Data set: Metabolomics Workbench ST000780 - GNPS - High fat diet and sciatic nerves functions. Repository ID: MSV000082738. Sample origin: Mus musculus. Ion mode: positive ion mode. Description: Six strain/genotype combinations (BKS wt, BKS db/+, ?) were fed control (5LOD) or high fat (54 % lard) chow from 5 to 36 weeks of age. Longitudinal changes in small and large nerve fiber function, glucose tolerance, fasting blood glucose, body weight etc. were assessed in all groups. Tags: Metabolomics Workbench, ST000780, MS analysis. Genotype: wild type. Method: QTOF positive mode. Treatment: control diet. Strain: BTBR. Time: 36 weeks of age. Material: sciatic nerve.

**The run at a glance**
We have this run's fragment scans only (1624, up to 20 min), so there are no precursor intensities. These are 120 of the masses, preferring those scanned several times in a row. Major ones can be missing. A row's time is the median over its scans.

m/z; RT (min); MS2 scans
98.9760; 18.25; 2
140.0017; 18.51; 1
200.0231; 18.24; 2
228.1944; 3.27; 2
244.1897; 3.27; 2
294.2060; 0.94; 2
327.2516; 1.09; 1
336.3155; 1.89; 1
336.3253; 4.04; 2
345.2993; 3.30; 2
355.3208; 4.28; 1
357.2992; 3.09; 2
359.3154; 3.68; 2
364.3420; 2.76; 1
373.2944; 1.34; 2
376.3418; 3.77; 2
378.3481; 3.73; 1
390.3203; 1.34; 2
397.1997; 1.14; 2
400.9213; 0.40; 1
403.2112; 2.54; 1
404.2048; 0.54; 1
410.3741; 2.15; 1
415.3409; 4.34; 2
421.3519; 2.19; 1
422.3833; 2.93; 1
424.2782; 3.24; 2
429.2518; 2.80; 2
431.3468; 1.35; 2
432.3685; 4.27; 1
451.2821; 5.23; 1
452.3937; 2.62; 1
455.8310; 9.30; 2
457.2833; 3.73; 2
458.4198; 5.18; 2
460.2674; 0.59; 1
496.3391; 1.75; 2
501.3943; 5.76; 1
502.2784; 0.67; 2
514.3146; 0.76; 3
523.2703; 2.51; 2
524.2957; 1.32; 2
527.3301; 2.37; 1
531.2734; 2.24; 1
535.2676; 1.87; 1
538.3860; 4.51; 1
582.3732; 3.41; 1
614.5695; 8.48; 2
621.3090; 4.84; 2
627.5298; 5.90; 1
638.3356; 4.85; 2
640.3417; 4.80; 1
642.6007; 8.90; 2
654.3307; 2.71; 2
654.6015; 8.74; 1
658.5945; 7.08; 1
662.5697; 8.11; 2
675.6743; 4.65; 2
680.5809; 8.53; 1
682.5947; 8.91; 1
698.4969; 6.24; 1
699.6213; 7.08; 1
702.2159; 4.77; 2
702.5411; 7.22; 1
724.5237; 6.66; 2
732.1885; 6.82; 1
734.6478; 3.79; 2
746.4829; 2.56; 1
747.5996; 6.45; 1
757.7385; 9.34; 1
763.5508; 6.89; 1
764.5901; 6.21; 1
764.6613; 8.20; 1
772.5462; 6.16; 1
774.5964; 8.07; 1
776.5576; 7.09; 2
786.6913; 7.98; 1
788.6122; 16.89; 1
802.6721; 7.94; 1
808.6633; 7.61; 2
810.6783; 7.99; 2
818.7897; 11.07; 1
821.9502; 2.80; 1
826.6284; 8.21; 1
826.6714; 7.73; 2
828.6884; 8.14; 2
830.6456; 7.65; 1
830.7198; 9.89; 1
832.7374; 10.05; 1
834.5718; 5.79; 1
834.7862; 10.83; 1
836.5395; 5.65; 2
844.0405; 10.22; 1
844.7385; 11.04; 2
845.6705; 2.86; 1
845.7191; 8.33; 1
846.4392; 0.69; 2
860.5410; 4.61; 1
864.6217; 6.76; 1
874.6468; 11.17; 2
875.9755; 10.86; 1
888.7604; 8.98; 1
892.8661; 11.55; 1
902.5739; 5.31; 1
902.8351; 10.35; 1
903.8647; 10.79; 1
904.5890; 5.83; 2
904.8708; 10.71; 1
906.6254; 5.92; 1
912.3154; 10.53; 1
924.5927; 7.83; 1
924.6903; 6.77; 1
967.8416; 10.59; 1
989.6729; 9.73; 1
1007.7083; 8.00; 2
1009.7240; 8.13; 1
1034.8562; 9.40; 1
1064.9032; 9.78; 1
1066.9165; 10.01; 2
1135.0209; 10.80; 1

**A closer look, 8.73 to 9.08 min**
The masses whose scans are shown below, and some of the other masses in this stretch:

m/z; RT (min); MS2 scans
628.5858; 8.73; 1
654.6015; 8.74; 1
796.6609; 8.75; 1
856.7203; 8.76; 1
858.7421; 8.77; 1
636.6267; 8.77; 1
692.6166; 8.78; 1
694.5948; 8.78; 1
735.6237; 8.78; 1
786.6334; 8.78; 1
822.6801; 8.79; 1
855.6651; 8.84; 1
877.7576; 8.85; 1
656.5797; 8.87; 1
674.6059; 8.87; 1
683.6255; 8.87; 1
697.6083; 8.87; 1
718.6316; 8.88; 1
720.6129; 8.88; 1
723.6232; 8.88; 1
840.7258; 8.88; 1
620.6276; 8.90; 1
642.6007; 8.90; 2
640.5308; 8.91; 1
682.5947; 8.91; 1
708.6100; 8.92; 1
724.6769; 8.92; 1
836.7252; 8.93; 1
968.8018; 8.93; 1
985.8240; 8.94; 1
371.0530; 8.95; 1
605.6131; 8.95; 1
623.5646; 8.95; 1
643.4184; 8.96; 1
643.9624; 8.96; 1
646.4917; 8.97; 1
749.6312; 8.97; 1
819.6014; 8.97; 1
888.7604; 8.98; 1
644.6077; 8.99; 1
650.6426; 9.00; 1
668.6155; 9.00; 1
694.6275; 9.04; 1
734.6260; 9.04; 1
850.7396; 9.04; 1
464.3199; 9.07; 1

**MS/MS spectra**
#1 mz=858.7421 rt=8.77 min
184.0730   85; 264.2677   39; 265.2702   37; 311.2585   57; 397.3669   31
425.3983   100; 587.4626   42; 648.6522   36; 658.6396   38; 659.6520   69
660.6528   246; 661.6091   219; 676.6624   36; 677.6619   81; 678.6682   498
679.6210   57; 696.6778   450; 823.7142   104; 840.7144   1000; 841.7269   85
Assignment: Ion formula probably C49H101N3O6P+. Another ion of the same compound would help confirm this.
Fragment ions: 311.2585 C19H35O3+; 425.3983 C27H53O3+; 659.6520 C48H83+; 677.6619 C48H85O+

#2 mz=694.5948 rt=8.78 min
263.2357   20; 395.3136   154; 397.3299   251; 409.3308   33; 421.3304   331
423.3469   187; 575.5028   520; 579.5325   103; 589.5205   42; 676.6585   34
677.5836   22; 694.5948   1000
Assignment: Ion C42H80NO6+, likely [M+NH4]+ of C42H76O6; structure open. Likely class: Glycerolipids.
Fragment ions: 395.3136 C24H43O4+; 397.3299 C24H45O4+; 409.3308 C25H45O4+; 421.3304 C26H45O4+; 423.3469 C26H47O4+; 575.5028 C37H67O4+; 579.5325 C37H71O4+; 589.5205 C38H69O4+; 694.5948 C42H80NO6+ (precursor)

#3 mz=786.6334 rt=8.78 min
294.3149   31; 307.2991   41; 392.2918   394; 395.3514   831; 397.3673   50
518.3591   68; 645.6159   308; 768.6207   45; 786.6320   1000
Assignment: Ion C45H89NO7P+, likely [M+H]+ of C45H88NO7P; structure open. Likely class: Glycerophospholipids.
Fragment ions: 307.2991 C21H39O+; 392.2918 C20H43NO4P+; 395.3514 C25H47O3+; 397.3673 C25H49O3+; 518.3591 C27H53NO6P+; 645.6159 C43H81O3+; 786.6320 C45H89NO7P+ (precursor)

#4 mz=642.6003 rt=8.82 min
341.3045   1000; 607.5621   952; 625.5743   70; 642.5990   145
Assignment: DG 18:0_18:0, C39H76O5, [M+NH4]+; diacylglycerol by its class-specific fragments.
Fragment ions: 341.3045 C21H41O3+; 625.5743 C39H77O5+; 642.5990 C39H80NO5+ (precursor)

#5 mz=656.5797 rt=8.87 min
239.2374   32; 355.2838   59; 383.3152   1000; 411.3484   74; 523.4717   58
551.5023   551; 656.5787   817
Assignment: triacylglycerol; TG 36:0; C39H74O6; [M+NH4]+.
Fragment ions: 355.2838 C21H39O4+; 383.3152 C23H43O4+; 411.3484 C25H47O4+; 523.4717 C33H63O4+; 551.5023 C35H67O4+; 656.5787 C39H78NO6+ (precursor)

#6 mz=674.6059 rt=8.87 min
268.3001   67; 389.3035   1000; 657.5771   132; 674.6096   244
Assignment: Ion C43H80NO4+, likely [M+NH4]+ of C43H76O4; structure open. Likely class: Glycerolipids.
Fragment ions: 268.3001 C18H38N+; 389.3035 C25H41O3+; 674.6096 C43H80NO4+ (precursor)

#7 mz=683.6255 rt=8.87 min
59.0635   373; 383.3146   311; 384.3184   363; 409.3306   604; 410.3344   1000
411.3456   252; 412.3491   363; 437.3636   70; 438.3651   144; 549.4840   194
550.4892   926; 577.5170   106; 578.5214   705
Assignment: Ion formula probably C44H84NaO3+. Another ion of the same compound would help confirm this. Much of the strong signal is not assigned to this ion.

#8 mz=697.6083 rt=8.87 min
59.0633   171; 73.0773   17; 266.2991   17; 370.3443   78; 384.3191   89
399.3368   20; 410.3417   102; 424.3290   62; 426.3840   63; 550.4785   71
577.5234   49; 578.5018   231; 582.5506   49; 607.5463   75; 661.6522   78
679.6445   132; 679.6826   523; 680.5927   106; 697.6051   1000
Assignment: Composition C41H81N2O6+; not identified further. Another ion of the same compound would help confirm this.

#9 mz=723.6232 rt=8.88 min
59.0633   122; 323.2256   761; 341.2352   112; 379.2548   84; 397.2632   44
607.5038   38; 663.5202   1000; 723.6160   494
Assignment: Ion formula probably C43H83N2O6+. Another ion of the same compound would help confirm this.

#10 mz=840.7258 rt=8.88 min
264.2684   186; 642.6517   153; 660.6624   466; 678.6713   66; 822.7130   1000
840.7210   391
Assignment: Composition C50H98NO8+; not identified further.

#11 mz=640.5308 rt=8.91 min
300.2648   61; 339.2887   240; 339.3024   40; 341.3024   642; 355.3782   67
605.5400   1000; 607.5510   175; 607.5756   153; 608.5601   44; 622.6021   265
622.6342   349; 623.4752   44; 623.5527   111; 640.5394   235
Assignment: Reads as inorganic or metal-containing ion.

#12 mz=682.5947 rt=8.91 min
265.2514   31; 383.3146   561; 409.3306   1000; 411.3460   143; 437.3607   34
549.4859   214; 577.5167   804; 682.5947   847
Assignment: Level 3: TG 38:1 | C41H76O6 | [M+NH4]+.
Fragment ions: 383.3146 C23H43O4+; 409.3306 C25H45O4+; 411.3460 C25H47O4+; 549.4859 C35H65O4+; 577.5167 C37H69O4+; 682.5947 C41H80NO6+ (precursor)

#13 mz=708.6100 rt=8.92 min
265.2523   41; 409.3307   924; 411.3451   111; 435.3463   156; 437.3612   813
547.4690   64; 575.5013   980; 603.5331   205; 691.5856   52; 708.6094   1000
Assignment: [M+NH4]+ of TG 40:2, C43H78O6 (rule-based lipid annotation).
Fragment ions: 265.2523 C18H33O+; 409.3307 C25H45O4+; 411.3451 C25H47O4+; 435.3463 C27H47O4+; 437.3612 C27H49O4+; 547.4690 C35H63O4+; 575.5013 C37H67O4+; 603.5331 C39H71O4+; 691.5856 C43H79O6+; 708.6094 C43H82NO6+ (precursor)

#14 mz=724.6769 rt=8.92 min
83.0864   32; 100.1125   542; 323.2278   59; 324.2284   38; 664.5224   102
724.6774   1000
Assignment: By mass alone: 100.1125 C6H14N+, 83.0864 C6H11+. Formula candidates: C45H90NO5+, score 0.33. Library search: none.

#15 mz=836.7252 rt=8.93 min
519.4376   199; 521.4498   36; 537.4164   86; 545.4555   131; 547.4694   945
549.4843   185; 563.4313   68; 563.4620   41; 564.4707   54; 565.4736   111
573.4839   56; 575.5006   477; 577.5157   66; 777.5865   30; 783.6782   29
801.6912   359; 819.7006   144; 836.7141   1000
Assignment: Ion formula probably C51H98NO7+.
Fragment ions: 537.4164 C32H57O6+; 547.4694 C35H63O4+; 565.4736 C34H63NO5+•; 575.5006 C37H67O4+; 577.5157 C37H69O4+

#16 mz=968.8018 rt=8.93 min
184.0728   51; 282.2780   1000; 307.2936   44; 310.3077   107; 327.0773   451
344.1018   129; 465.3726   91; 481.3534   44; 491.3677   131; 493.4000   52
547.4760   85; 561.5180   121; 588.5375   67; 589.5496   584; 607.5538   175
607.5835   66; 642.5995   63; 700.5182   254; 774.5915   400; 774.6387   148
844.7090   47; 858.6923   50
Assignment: Ion formula probably C57H111NO8P+.
Ranked candidates for C57H110NO8P [M+H]+: 0.47 CCCCCCCCC=CCCCCCCCC(=O)OC(COC=CCCCCCCCCCCCCCCCC)COP(=O)(O)OCCNC(=O)CCCCCCCCCCCCCCC; 0.53 other
Fragment ions: 184.0728 C5H15NO4P+; 282.2780 C18H36NO+; 344.1018 C15H21O7P+•; 493.4000 C27H58O5P+; 547.4760 C35H63O4+; 588.5375 C38H70NO3+; 774.6387 C44H89NO7P+; 858.6923 C49H97NO8P+

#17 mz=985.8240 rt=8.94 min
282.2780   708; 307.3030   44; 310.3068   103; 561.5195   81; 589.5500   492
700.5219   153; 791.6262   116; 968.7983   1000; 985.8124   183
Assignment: Ion formula probably C57H114N2O8P+. Another ion of the same compound would help confirm this.
Fragment ions: 282.2780 C18H36NO+; 791.6262 C43H88N2O8P+

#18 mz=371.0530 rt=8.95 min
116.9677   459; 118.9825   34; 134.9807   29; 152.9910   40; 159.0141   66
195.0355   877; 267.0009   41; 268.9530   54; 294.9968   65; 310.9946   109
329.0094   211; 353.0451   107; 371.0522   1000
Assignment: Reads as metal adduct ion.

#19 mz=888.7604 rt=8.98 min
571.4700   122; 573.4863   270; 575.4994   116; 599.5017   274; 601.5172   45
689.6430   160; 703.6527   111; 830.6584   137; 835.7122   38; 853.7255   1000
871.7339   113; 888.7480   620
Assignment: Ion C55H102NO7+, likely [M+NH4]+ of C55H98O7; structure open. Likely class: Glycerolipids.
Fragment ions: 571.4700 C37H63O4+; 573.4863 C37H65O4+; 599.5017 C39H67O4+; 601.5172 C39H69O4+; 689.6430 C45H85O4+; 703.6527 C45H85NO4+•; 853.7255 C55H97O6+; 871.7339 C55H99O7+

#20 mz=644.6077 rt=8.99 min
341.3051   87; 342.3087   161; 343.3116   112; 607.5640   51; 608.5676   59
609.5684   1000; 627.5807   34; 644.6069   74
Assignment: Composition C39H80NO5+; not identified further. Likely class: Glycerolipids. The selected precursor is its M+2 isotope peak.

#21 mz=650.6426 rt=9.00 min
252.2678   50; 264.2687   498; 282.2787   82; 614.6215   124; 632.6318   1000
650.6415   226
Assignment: Cer 18:1;O2/24:0, C42H83NO3, [M+H]+; ceramide by its class-specific fragments.
Fragment ions: 252.2678 C17H34N+; 264.2687 C18H34N+; 282.2787 C18H36NO+; 614.6215 C42H80NO+; 632.6318 C42H82NO2+; 650.6415 C42H84NO3+ (precursor)

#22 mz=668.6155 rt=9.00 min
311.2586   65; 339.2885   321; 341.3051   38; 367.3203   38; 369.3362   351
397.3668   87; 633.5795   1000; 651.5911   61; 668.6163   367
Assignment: [M+NH4]+ of DG 18:1_20:0, C41H78O5 (rule-based lipid annotation).
Fragment ions: 311.2586 C19H35O3+; 339.2885 C21H39O3+; 369.3362 C23H45O3+; 397.3668 C25H49O3+; 633.5795 C41H77O4+; 651.5911 C41H79O5+; 668.6163 C41H82NO5+ (precursor)

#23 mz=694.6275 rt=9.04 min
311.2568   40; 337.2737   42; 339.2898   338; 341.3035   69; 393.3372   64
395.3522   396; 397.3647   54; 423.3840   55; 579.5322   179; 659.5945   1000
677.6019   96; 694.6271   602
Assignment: [M+NH4]+ of C43H80O5. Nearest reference: DG 18:1_22:1; the fit is partial. (diacylglycerol).
Fragment ions: 311.2568 C19H35O3+; 337.2737 C21H37O3+; 339.2898 C21H39O3+; 395.3522 C25H47O3+; 423.3840 C27H51O3+; 659.5945 C43H79O4+; 694.6271 C43H84NO5+ (precursor)

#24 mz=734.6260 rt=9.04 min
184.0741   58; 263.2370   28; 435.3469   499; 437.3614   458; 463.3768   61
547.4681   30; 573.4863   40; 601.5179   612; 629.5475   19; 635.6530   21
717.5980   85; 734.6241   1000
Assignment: Lipid: TG 42:3 (C45H80O6, [M+NH4]+).
Fragment ions: 263.2370 C18H31O+; 435.3469 C27H47O4+; 437.3614 C27H49O4+; 463.3768 C29H51O4+; 573.4863 C37H65O4+; 601.5179 C39H69O4+; 734.6241 C45H84NO6+ (precursor)

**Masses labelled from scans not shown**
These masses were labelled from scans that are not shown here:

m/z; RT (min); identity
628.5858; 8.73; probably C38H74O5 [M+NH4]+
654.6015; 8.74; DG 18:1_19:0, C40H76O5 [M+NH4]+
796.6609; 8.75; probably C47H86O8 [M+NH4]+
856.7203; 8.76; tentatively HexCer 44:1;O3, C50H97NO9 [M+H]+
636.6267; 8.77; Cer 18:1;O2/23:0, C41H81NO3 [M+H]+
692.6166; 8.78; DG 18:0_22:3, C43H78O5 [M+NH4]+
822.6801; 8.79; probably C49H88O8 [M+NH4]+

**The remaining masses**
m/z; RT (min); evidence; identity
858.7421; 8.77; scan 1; tentatively C49H101N3O6P+
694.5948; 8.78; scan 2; probably C42H76O6 [M+NH4]+
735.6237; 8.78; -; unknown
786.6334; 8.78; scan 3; probably C45H88NO7P [M+H]+
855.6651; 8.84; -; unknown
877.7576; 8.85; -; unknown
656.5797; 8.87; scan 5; TG 36:0, C39H74O6 [M+NH4]+
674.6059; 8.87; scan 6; probably C43H76O4 [M+NH4]+
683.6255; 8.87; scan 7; tentatively C44H84NaO3+ (the spectrum may be mixed)
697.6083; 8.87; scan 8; probably C41H81N2O6+
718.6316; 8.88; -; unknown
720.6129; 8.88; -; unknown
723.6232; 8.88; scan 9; tentatively C43H83N2O6+
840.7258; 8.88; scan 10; probably C50H98NO8+
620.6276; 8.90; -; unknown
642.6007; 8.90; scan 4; DG 18:0_18:0, C39H76O5 [M+NH4]+
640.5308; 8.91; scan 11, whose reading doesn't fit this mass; unknown
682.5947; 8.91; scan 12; TG 38:1, C41H76O6 [M+NH4]+
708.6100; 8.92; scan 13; TG 40:2, C43H78O6 [M+NH4]+
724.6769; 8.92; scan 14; unknown
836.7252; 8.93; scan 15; tentatively C51H98NO7+
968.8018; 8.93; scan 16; tentatively C57H111NO8P+
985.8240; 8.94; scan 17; tentatively C57H114N2O8P+
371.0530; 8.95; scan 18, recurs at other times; probably a metal adduct ion (perhaps background, or a peak's tail)
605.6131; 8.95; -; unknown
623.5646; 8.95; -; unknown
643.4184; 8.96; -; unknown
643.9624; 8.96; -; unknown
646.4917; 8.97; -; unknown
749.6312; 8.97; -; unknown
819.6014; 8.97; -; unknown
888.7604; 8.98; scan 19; probably C55H98O7 [M+NH4]+
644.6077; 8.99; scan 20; perhaps an isotope peak of C39H80NO5+
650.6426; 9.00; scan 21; Cer 18:1;O2/24:0, C42H83NO3 [M+H]+
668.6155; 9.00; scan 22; DG 18:1_20:0, C41H78O5 [M+NH4]+
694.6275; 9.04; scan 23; tentatively DG 18:1_22:1 or an isomer, C43H80O5 [M+NH4]+
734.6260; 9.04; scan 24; TG 42:3, C45H80O6 [M+NH4]+
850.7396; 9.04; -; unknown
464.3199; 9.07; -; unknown